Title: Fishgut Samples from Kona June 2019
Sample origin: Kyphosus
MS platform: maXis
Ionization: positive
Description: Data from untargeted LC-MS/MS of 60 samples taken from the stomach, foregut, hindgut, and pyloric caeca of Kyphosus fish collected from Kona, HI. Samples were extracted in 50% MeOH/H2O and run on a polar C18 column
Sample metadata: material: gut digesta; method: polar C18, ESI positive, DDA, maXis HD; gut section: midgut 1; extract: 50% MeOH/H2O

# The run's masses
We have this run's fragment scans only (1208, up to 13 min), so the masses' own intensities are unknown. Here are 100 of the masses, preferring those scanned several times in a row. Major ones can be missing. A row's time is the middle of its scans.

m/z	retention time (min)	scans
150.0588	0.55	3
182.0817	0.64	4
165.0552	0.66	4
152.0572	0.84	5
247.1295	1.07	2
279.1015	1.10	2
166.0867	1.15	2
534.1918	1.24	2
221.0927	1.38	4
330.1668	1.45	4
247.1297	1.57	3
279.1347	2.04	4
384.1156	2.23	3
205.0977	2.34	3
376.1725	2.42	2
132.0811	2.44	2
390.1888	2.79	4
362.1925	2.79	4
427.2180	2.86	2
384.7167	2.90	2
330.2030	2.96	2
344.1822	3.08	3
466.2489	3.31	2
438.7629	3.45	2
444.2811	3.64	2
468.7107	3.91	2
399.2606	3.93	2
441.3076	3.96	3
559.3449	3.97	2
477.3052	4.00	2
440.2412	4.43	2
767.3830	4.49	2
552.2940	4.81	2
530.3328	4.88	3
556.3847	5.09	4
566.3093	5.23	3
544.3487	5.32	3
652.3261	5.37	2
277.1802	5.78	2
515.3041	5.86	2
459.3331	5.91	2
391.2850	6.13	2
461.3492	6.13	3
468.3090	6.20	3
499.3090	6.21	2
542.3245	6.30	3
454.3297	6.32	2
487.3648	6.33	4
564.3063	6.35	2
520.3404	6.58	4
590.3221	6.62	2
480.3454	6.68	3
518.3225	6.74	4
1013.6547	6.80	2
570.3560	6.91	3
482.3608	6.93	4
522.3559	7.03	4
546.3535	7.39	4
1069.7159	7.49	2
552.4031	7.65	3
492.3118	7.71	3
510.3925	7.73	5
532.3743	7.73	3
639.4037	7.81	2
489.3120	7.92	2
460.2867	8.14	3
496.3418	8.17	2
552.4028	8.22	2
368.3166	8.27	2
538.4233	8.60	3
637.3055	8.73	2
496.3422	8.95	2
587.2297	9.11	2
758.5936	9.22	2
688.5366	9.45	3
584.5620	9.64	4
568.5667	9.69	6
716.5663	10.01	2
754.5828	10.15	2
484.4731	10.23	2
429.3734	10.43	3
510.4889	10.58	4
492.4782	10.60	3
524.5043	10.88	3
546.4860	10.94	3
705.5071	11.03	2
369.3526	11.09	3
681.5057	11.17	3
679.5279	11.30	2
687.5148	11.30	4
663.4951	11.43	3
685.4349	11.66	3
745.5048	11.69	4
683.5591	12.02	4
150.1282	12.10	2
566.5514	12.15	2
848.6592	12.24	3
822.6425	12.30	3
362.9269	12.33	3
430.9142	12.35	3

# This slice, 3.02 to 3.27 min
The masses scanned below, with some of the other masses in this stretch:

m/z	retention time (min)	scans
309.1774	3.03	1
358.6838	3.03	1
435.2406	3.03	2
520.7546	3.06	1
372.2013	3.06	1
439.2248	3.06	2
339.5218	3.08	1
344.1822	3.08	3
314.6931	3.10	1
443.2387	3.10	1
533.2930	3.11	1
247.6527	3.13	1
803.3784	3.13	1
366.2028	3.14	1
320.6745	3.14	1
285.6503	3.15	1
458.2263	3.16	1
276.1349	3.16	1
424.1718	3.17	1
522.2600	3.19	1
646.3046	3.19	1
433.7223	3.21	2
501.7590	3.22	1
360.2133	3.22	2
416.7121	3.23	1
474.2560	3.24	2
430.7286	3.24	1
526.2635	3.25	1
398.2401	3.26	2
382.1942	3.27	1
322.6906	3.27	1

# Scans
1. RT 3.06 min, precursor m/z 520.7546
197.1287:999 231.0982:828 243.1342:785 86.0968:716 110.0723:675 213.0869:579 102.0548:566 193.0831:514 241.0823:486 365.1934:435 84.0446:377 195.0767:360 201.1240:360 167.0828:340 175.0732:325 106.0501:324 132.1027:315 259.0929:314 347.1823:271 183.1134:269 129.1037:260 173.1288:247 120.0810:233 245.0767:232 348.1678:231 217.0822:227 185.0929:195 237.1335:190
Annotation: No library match. No confident formula. Small ions: 173.1288 C8H17N2O2+, 132.1027 C6H14NO2+, 120.0810 C8H10N+, 106.0501 C3H8NO3+, 102.0548 C4H8NO2+, 86.0968 C5H12N+, 84.0446 C4H6NO+. Possible markers: 120.0810 (phenylalanine immonium), 86.0968 (leucine or isoleucine immonium), 84.0446 (glutamate or glutamine fragment).

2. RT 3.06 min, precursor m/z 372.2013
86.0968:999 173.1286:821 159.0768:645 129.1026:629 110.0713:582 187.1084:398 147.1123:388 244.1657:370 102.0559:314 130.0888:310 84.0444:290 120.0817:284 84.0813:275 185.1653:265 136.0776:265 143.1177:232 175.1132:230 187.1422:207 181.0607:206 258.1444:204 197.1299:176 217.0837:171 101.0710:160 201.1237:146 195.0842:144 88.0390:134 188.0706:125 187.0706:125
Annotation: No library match. No confident formula. Small ions: 173.1286 C8H17N2O2+, 159.0768 C6H11N2O3+, 129.1026 C6H13N2O+, 110.0713 C5H8N3+, 101.0710 C4H9N2O+, 88.0390 C3H6NO2+, 86.0968 C5H12N+, 84.0813 C5H10N+, 84.0444 C4H6NO+. Possible markers: 110.0713 (histidine immonium), 86.0968 (leucine or isoleucine immonium), 84.0813 (lysine or pipecolate immonium).

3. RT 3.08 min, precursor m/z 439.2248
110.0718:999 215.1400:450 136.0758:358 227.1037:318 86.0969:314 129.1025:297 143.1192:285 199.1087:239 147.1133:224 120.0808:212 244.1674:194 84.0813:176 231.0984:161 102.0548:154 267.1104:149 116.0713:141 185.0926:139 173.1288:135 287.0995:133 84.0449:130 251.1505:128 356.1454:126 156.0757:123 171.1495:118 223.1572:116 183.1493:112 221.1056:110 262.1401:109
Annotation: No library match. No confident formula. Small ions: 173.1288 C8H17N2O2+, 171.1495 C9H19N2O+, 147.1133 C6H15N2O2+, 136.0758 C8H10NO+, 129.1025 C6H13N2O+, 120.0808 C8H10N+, 116.0713 C5H10NO2+, 110.0718 C5H8N3+, 102.0548 C4H8NO2+, 86.0969 C5H12N+, 84.0813 C5H10N+, 84.0449 C4H6NO+. Possible markers: 136.0758 (tyrosine immonium), 120.0808 (phenylalanine immonium), 110.0718 (histidine immonium).

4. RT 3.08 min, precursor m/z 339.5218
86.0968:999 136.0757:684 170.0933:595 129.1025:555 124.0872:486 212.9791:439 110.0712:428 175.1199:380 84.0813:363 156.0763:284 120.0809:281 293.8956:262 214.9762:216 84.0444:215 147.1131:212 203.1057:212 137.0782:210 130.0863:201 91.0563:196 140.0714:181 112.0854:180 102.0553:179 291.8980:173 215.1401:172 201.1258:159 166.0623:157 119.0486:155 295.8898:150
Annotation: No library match. No confident formula. Small ions: 136.0757 C8H10NO+, 130.0863 C6H12NO2+, 129.1025 C6H13N2O+, 124.0872 C6H10N3+, 120.0809 C8H10N+, 110.0712 C5H8N3+, 102.0553 C4H8NO2+, 86.0968 C5H12N+, 84.0813 C5H10N+, 84.0444 C4H6NO+. Possible markers: 136.0757 (tyrosine immonium), 120.0809 (phenylalanine immonium), 110.0712 (histidine immonium).

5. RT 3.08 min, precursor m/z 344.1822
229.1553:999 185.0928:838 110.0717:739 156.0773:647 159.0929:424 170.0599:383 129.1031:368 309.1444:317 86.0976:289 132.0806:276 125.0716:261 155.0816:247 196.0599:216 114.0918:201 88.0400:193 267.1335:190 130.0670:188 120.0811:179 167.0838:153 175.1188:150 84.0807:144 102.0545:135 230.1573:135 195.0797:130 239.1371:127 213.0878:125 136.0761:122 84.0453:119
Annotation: Tentatively Asp-Pro-Ile, CCC(C)C(NC(=O)C1CCCN1C(=O)C(N)CC(=O)O)C(=O)O or a related isomer (C15H25N3O6, [M+H]+). (p = 0.51).
Chance of each structure for C15H25N3O6 [M+H]+: Asp-Pro-Ile, CCC(C)C(NC(=O)C1CCCN1C(=O)C(N)CC(=O)O)C(=O)O, p=0.30; Asp-Pro-Leu, CC(C)CC(NC(=O)C1CCCN1C(=O)C(N)CC(=O)O)C(=O)O, p=0.13; other, p=0.57
Fragment ions: 309.1444 = C15H21N2O5+ (H2O + NH3 lost); 267.1335 = C13H19N2O4+ (C2H7NO2 lost); 229.1553 = C11H21N2O3+; 213.0878 = C9H13N2O4+; 196.0599 = C9H10NO4+; 195.0797 = C12H9N3+•; 185.0928 = C8H13N2O3+; 170.0599 = C11H8NO+; 159.0929 = C10H11N2+; 156.0773 = C6H10N3O2+; 155.0816 = C7H11N2O2+; 136.0761 = C8H10NO+; 132.0806 = C9H10N+; 129.1031 = C6H13N2O+; 125.0716 = C6H9N2O+; 120.0811 = C8H10N+; 114.0918 = C6H12NO+; 110.0717 = C5H8N3+; 102.0545 = C4H8NO2+; 88.0400 = C3H6NO2+; 86.0976 = C5H12N+; 84.0807 = C5H10N+; 84.0453 = C4H6NO+

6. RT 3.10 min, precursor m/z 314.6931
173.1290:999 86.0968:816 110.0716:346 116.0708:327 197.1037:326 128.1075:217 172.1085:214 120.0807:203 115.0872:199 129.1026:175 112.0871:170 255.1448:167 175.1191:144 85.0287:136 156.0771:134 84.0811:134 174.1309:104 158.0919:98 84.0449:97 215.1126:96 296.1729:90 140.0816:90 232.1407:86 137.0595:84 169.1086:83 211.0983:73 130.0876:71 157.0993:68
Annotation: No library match. No confident formula. Small ions: 112.0871 C5H10N3+, 110.0716 C5H8N3+, 86.0968 C5H12N+, 85.0287 C4H5O2+, 84.0811 C5H10N+, 84.0449 C4H6NO+. Possible markers: 110.0716 (histidine immonium), 86.0968 (leucine or isoleucine immonium).

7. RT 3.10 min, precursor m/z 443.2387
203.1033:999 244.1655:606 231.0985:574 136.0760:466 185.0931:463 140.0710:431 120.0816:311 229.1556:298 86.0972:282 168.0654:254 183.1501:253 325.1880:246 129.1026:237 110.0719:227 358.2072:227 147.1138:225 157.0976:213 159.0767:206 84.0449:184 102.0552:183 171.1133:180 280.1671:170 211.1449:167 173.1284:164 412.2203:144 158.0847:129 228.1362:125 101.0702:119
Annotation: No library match. No confident formula. Small ions: 171.1133 C8H15N2O2+, 159.0767 C6H11N2O3+, 157.0976 C7H13N2O2+, 140.0710 C7H10NO2+, 136.0760 C8H10NO+, 129.1026 C6H13N2O+, 120.0816 C8H10N+, 102.0552 C4H8NO2+, 86.0972 C5H12N+, 84.0449 C4H6NO+. Possible markers: 136.0760 (tyrosine immonium), 120.0816 (phenylalanine immonium), 86.0972 (leucine or isoleucine immonium).

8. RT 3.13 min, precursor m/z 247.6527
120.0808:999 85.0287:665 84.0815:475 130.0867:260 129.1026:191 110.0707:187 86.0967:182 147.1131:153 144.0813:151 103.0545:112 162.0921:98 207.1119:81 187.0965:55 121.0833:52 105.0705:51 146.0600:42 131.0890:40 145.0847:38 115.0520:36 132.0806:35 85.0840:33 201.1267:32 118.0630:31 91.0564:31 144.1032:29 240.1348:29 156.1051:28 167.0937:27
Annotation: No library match. No confident formula.

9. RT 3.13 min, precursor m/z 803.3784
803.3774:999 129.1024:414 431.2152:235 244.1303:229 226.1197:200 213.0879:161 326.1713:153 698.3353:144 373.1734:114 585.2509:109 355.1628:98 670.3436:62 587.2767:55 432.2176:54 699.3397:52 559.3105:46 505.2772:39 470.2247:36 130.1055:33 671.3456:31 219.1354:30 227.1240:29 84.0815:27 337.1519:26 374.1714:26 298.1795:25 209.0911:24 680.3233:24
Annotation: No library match. No confident formula. Small ions: 129.1024 C6H13N2O+, 84.0815 C5H10N+.

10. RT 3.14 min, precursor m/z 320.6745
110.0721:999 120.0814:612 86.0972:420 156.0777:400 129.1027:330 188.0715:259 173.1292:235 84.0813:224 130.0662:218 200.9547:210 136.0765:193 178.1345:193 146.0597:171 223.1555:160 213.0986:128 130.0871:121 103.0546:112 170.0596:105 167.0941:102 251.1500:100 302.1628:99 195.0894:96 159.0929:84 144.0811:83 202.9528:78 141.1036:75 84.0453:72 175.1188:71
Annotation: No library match. No confident formula. Small ions: 120.0814 C8H10N+, 103.0546 C8H7+, 86.0972 C5H12N+, 84.0813 C5H10N+. Possible markers: 120.0814 (phenylalanine immonium), 86.0972 (leucine or isoleucine immonium), 84.0813 (lysine or pipecolate immonium).

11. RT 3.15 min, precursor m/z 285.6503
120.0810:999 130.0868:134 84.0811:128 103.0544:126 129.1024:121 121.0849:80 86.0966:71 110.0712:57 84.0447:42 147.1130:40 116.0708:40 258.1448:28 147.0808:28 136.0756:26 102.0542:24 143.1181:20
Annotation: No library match. No confident formula. Small ions: 84.0811 C5H10N+.

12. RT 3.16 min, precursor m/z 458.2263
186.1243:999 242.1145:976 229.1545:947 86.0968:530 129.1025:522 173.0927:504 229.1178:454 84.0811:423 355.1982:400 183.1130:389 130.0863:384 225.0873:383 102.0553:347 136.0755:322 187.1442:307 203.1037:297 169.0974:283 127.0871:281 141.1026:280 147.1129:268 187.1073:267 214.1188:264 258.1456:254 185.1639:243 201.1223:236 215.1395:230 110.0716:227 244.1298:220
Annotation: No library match. No confident formula. Small ions: 173.0927 C7H13N2O3+, 169.0974 C8H13N2O2+, 147.1129 C6H15N2O2+, 141.1026 C7H13N2O+, 130.0863 C6H12NO2+, 129.1025 C6H13N2O+, 127.0871 C6H11N2O+, 110.0716 C5H8N3+, 102.0553 C4H8NO2+, 86.0968 C5H12N+, 84.0811 C5H10N+. Possible markers: 110.0716 (histidine immonium), 86.0968 (leucine or isoleucine immonium), 84.0811 (lysine or pipecolate immonium).

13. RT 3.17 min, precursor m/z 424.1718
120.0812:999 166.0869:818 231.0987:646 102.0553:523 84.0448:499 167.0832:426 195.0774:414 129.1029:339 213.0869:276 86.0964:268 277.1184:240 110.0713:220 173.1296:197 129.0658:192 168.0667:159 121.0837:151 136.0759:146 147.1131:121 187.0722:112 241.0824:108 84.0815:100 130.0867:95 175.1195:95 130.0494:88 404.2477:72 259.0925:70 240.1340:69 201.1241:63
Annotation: Tentatively Glu-Glu-Phe, NC(CCC(=O)O)C(=O)NC(CCC(=O)O)C(=O)NC(Cc1ccccc1)C(=O)O or a related isomer (C19H25N3O8, [M+H]+). (p = 0.64). Class: Polypeptides.
Fragment ions: 277.1184 = C14H17N2O4+; 259.0925 = C10H15N2O6+; 241.0824 = C10H13N2O5+; 240.1340 = C11H18N3O3+; 231.0987 = C9H15N2O5+; 213.0869 = C9H13N2O4+; 201.1241 = C9H17N2O3+; 195.0774 = C9H11N2O3+; 187.0722 = C7H11N2O4+; 173.1296 = C8H17N2O2+; 168.0667 = C8H10NO3+; 166.0869 = C9H12NO2+; 147.1131 = C6H15N2O2+; 136.0759 = C8H10NO+; 130.0867 = C6H12NO2+; 130.0494 = C5H8NO3+; 129.1029 = C6H13N2O+; 129.0658 = C5H9N2O2+; 120.0812 = C8H10N+; 110.0713 = C5H8N3+; 102.0553 = C4H8NO2+; 86.0964 = C5H12N+; 84.0815 = C5H10N+; 84.0448 = C4H6NO+

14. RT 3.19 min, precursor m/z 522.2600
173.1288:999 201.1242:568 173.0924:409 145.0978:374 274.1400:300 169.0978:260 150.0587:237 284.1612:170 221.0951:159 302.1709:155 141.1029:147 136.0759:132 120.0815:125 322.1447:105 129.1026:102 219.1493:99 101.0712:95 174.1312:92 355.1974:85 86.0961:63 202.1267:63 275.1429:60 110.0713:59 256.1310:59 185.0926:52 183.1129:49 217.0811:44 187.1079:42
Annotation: Ion C21H40N5O8S+, likely [M+H]+ of C21H39N5O8S; structure open. (p = 0.72).
Chance of each structure for C21H39N5O8S [M+H]+: CCC(C)C(NC(=O)C(N)CO)C(=O)NC(C(=O)NC(C)C(=O)NC(CCSC)C(=O)O)C(C)O (in silico), p=0.09; CCC(C)C(NC(=O)C(N)CO)C(=O)NC(CS)C(=O)NC(CO)C(=O)NC(CC(C)C)C(=O)O, p=0.08; other, p=0.83
Fragment ions: 355.1974 = C16H27N4O5+; 322.1447 = C12H24N3O5S+; 302.1709 = C13H24N3O5+; 284.1612 = C13H22N3O4+; 274.1400 = C11H20N3O5+; 219.1493 = C13H19N2O+; 201.1242 = C9H17N2O3+; 187.1079 = C8H15N2O3+; 185.0926 = C8H13N2O3+; 183.1129 = C9H15N2O2+; 173.1288 = C8H17N2O2+; 173.0924 = C7H13N2O3+; 169.0978 = C8H13N2O2+; 150.0587 = C5H12NO2S+; 145.0978 = C6H13N2O2+; 141.1029 = C7H13N2O+; 136.0759 = C8H10NO+; 129.1026 = C6H13N2O+; 120.0815 = C8H10N+; 110.0713 = C5H8N3+; 101.0712 = C4H9N2O+; 86.0961 = C5H12N+

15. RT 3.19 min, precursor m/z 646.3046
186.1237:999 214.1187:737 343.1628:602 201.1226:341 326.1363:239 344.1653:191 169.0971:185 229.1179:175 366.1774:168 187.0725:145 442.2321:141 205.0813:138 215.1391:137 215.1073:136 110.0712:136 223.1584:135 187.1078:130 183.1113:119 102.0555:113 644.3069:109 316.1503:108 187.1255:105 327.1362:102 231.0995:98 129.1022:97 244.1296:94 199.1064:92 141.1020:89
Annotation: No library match. No confident formula. Small ions: 110.0712 C5H8N3+, 102.0555 C4H8NO2+.

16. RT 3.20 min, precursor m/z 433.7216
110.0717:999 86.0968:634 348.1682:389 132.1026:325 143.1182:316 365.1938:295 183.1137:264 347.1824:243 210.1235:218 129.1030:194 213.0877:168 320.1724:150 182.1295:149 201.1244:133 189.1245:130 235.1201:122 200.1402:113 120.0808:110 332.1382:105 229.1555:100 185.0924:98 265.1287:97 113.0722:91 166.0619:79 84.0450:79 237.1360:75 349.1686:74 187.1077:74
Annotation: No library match. No confident formula. Small ions: 143.1182 C7H15N2O+, 132.1026 C6H14NO2+, 129.1030 C6H13N2O+, 120.0808 C8H10N+, 110.0717 C5H8N3+, 86.0968 C5H12N+, 84.0450 C4H6NO+. Possible markers: 110.0717 (histidine immonium), 86.0968 (leucine or isoleucine immonium).

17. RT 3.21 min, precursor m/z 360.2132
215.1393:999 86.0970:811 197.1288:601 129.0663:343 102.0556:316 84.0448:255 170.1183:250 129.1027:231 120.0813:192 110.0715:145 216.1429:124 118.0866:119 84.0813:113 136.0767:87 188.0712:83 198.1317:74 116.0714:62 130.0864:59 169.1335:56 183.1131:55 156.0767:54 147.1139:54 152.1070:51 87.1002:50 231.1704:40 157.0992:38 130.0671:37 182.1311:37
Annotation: Tentatively Glu-Val-Leu, CC(C)CC(NC(=O)C(NC(=O)C(N)CCC(=O)O)C(C)C)C(=O)O or a related isomer (C16H29N3O6, [M+H]+). (p = 0.51).
Chance of each structure for C16H29N3O6 [M+H]+: Glu-Val-Leu, CC(C)CC(NC(=O)C(NC(=O)C(N)CCC(=O)O)C(C)C)C(=O)O, p=0.11; Glu-Leu-Val, CC(C)CC(NC(=O)C(N)CCC(=O)O)C(=O)NC(C(=O)O)C(C)C, p=0.09; Glu-Val-Ile, CCC(C)C(NC(=O)C(NC(=O)C(N)CCC(=O)O)C(C)C)C(=O)O, p=0.04; Glu-Ile-Val, CCC(C)C(NC(=O)C(N)CCC(=O)O)C(=O)NC(C(=O)O)C(C)C, p=0.04; other, p=0.72
Fragment ions: 231.1704 = C11H23N2O3+; 215.1393 = C10H19N2O3+; 197.1288 = C10H17N2O2+; 188.0712 = C11H10NO2+; 183.1131 = C9H15N2O2+; 170.1183 = C9H16NO2+; 169.1335 = C9H17N2O+; 156.0767 = C6H10N3O2+; 152.1070 = C9H14NO+; 147.1139 = C6H15N2O2+; 136.0767 = C8H10NO+; 130.0864 = C6H12NO2+; 129.1027 = C6H13N2O+; 129.0663 = C5H9N2O2+; 120.0813 = C8H10N+; 118.0866 = C5H12NO2+; 116.0714 = C5H10NO2+; 110.0715 = C5H8N3+; 102.0556 = C4H8NO2+; 86.0970 = C5H12N+; 84.0813 = C5H10N+; 84.0448 = C4H6NO+

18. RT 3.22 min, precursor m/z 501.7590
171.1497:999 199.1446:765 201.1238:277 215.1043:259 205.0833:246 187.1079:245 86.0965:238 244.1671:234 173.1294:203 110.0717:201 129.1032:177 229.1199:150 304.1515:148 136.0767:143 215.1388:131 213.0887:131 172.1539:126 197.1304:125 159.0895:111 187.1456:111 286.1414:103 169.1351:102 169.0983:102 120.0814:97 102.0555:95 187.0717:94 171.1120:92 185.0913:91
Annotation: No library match. No confident formula. Small ions: 171.1497 C9H19N2O+, 120.0814 C8H10N+, 110.0717 C5H8N3+, 102.0555 C4H8NO2+, 86.0965 C5H12N+. Possible markers: 110.0717 (histidine immonium), 86.0965 (leucine or isoleucine immonium).

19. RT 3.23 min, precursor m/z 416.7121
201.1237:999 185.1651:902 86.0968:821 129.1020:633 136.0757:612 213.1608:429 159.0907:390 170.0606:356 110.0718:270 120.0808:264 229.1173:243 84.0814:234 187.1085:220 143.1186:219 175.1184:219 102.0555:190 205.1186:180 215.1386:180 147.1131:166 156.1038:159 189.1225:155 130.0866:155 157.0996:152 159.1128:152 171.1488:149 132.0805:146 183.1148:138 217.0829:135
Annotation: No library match. No confident formula. Small ions: 147.1131 C6H15N2O2+, 143.1186 C7H15N2O+, 136.0757 C8H10NO+, 132.0805 C9H10N+, 130.0866 C6H12NO2+, 120.0808 C8H10N+, 110.0718 C5H8N3+, 102.0555 C4H8NO2+, 86.0968 C5H12N+, 84.0814 C5H10N+. Possible markers: 136.0757 (tyrosine immonium), 120.0808 (phenylalanine immonium), 110.0718 (histidine immonium).

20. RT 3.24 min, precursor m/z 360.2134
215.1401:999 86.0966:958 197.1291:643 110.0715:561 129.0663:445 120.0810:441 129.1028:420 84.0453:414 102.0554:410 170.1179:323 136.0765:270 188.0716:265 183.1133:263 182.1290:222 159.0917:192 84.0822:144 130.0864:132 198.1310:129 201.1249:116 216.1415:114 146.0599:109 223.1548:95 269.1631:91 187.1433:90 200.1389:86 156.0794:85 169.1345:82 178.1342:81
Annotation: Tentatively Glu-Val-Leu, CC(C)CC(NC(=O)C(NC(=O)C(N)CCC(=O)O)C(C)C)C(=O)O or a related isomer (C16H29N3O6, [M+H]+). (p = 0.51).
Chance of each structure for C16H29N3O6 [M+H]+: Glu-Val-Leu, CC(C)CC(NC(=O)C(NC(=O)C(N)CCC(=O)O)C(C)C)C(=O)O, p=0.11; Glu-Leu-Val, CC(C)CC(NC(=O)C(N)CCC(=O)O)C(=O)NC(C(=O)O)C(C)C, p=0.09; Glu-Val-Ile, CCC(C)C(NC(=O)C(NC(=O)C(N)CCC(=O)O)C(C)C)C(=O)O, p=0.04; Glu-Ile-Val, CCC(C)C(NC(=O)C(N)CCC(=O)O)C(=O)NC(C(=O)O)C(C)C, p=0.04; other, p=0.72
Fragment ions: 223.1548 = C10H23O5+; 215.1401 = C10H19N2O3+; 200.1389 = C9H18N3O2+; 197.1291 = C10H17N2O2+; 188.0716 = C11H10NO2+; 183.1133 = C9H15N2O2+; 182.1290 = C9H16N3O+; 178.1342 = C10H16N3+; 170.1179 = C9H16NO2+; 169.1345 = C9H17N2O+; 159.0917 = C10H11N2+; 146.0599 = C9H8NO+; 136.0765 = C8H10NO+; 130.0864 = C6H12NO2+; 129.1028 = C6H13N2O+; 129.0663 = C5H9N2O2+; 120.0810 = C8H10N+; 110.0715 = C5H8N3+; 102.0554 = C4H8NO2+; 86.0966 = C5H12N+; 84.0453 = C4H6NO+

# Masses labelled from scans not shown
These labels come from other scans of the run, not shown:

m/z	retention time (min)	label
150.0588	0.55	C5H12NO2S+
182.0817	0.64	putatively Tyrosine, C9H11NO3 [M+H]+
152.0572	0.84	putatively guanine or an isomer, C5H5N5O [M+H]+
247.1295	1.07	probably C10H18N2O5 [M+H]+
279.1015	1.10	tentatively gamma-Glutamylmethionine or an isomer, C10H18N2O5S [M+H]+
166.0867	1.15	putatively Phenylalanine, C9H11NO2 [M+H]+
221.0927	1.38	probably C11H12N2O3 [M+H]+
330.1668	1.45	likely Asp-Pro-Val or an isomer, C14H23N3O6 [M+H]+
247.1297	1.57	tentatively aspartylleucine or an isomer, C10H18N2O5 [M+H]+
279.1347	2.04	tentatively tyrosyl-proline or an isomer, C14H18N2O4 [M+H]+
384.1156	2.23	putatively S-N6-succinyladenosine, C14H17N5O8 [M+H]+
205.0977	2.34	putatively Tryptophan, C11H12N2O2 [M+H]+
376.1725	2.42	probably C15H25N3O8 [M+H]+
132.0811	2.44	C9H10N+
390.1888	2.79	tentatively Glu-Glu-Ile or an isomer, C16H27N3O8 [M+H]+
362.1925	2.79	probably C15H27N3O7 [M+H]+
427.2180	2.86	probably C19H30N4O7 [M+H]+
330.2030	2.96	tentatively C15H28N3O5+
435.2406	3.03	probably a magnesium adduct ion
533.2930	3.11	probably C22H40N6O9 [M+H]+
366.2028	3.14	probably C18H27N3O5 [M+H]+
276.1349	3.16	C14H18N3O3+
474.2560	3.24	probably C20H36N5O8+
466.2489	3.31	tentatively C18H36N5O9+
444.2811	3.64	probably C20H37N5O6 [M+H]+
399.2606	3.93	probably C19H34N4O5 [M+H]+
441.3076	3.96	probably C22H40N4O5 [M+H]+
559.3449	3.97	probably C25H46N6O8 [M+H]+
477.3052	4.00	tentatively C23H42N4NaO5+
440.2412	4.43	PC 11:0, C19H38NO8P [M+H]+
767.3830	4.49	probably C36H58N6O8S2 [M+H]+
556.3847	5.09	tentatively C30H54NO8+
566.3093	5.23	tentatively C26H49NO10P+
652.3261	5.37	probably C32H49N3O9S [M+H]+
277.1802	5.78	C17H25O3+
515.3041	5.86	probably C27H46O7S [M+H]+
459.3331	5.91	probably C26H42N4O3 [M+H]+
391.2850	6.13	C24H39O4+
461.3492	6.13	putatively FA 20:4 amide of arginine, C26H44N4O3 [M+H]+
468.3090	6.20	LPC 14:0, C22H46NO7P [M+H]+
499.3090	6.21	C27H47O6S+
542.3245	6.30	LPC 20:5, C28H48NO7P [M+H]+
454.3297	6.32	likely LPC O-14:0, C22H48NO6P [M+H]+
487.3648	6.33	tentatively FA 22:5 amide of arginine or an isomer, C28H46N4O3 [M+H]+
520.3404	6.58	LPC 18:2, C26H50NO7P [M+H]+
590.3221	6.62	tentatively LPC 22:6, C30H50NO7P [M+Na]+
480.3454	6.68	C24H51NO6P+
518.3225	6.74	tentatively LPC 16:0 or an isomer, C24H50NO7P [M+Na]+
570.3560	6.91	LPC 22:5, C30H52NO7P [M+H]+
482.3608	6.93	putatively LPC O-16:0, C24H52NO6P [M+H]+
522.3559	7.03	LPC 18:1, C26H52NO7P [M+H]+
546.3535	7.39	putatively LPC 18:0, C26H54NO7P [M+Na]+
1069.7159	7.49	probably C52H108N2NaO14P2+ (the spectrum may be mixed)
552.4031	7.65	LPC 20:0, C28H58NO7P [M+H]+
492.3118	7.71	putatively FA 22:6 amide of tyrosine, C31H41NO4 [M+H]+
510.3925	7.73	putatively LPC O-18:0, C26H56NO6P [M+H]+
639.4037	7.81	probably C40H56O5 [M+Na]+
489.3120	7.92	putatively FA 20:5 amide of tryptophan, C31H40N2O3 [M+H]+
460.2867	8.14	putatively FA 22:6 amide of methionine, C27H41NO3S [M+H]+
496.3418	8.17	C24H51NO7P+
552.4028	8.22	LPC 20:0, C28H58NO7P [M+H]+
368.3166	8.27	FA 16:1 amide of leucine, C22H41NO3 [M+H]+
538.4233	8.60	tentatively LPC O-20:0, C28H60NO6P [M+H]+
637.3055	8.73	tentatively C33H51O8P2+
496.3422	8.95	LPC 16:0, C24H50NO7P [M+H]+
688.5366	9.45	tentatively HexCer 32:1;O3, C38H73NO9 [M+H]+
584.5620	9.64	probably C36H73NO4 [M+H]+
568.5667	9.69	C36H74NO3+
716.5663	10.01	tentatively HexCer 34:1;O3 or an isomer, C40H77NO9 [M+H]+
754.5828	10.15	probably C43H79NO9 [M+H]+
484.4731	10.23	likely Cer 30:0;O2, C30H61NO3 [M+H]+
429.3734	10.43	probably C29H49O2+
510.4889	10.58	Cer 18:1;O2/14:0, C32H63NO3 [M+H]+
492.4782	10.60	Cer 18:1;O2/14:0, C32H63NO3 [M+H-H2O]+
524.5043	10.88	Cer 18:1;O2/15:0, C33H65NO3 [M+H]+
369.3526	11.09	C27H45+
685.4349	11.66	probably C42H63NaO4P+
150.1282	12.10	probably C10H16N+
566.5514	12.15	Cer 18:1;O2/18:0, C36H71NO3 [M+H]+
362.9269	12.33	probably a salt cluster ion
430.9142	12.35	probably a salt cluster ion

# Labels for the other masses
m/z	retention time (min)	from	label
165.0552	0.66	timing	probably [M+H-NH3]+ of the molecule that gives 182.0817 (putatively Tyrosine)
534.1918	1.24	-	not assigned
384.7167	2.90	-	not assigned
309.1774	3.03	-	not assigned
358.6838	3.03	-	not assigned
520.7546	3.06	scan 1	not assigned
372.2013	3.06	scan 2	not assigned
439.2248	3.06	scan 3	not assigned
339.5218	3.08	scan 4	not assigned
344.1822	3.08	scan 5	tentatively Asp-Pro-Ile or an isomer, C15H25N3O6 [M+H]+
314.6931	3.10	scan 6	not assigned
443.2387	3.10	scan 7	not assigned
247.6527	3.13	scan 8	not assigned
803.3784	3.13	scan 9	not assigned
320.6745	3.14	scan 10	not assigned
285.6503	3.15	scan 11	not assigned
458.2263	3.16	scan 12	not assigned
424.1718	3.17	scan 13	tentatively Glu-Glu-Phe or an isomer, C19H25N3O8 [M+H]+
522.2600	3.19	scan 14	probably C21H39N5O8S [M+H]+
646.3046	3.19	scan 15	not assigned
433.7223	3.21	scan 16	not assigned
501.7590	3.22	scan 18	not assigned
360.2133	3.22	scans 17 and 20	tentatively Glu-Val-Leu or an isomer, C16H29N3O6 [M+H]+
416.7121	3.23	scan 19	not assigned
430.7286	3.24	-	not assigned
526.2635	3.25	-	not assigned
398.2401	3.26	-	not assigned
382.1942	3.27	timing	probably [M+Na]+ of the molecule that gives 360.2133 (tentatively Glu-Val-Leu or an isomer)
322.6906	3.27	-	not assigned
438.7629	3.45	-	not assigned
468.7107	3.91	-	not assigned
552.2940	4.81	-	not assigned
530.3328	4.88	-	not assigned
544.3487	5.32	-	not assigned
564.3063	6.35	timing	probably [M+Na]+ of the molecule that gives 542.3245 (LPC 20:5)
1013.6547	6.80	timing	probably [2M+Na]+ of the molecule that gives 518.3225 (tentatively LPC 16:0 or an isomer)
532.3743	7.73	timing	probably [M+Na]+ of the molecule that gives 510.3925 (putatively LPC O-18:0)
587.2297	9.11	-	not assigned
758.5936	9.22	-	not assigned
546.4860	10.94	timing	probably [M+Na]+ of the molecule that gives 524.5043 (Cer 18:1;O2/15:0)
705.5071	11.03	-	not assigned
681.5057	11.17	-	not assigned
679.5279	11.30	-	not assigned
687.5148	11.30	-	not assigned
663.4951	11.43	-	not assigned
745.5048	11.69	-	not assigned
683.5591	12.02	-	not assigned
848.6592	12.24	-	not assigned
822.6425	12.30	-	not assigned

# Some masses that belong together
- At 0.64 min, 2 masses probably come from one molecule, putatively Tyrosine (C9H11NO3): 182.0817 [M+H]+ and 165.0552 [M+H-NH3]+.
- At 3.22 min, 2 masses probably come from one molecule, tentatively Glu-Val-Leu or an isomer (C16H29N3O6): 360.2133 [M+H]+ and 382.1942 [M+Na]+.
- At 6.30 min, 2 masses probably come from one molecule, LPC 20:5 (C28H48NO7P): 542.3245 [M+H]+ and 564.3063 [M+Na]+.
- At 6.74 min, 2 masses probably come from one molecule, tentatively LPC 16:0 or an isomer (C24H50NO7P): 518.3225 [M+Na]+ and 1013.6547 [2M+Na]+.
- At 7.73 min, 2 masses probably come from one molecule, putatively LPC O-18:0 (C26H56NO6P): 510.3925 [M+H]+ and 532.3743 [M+Na]+.
- At 10.88 min, 2 masses probably come from one molecule, Cer 18:1;O2/15:0 (C33H65NO3): 524.5043 [M+H]+ and 546.4860 [M+Na]+.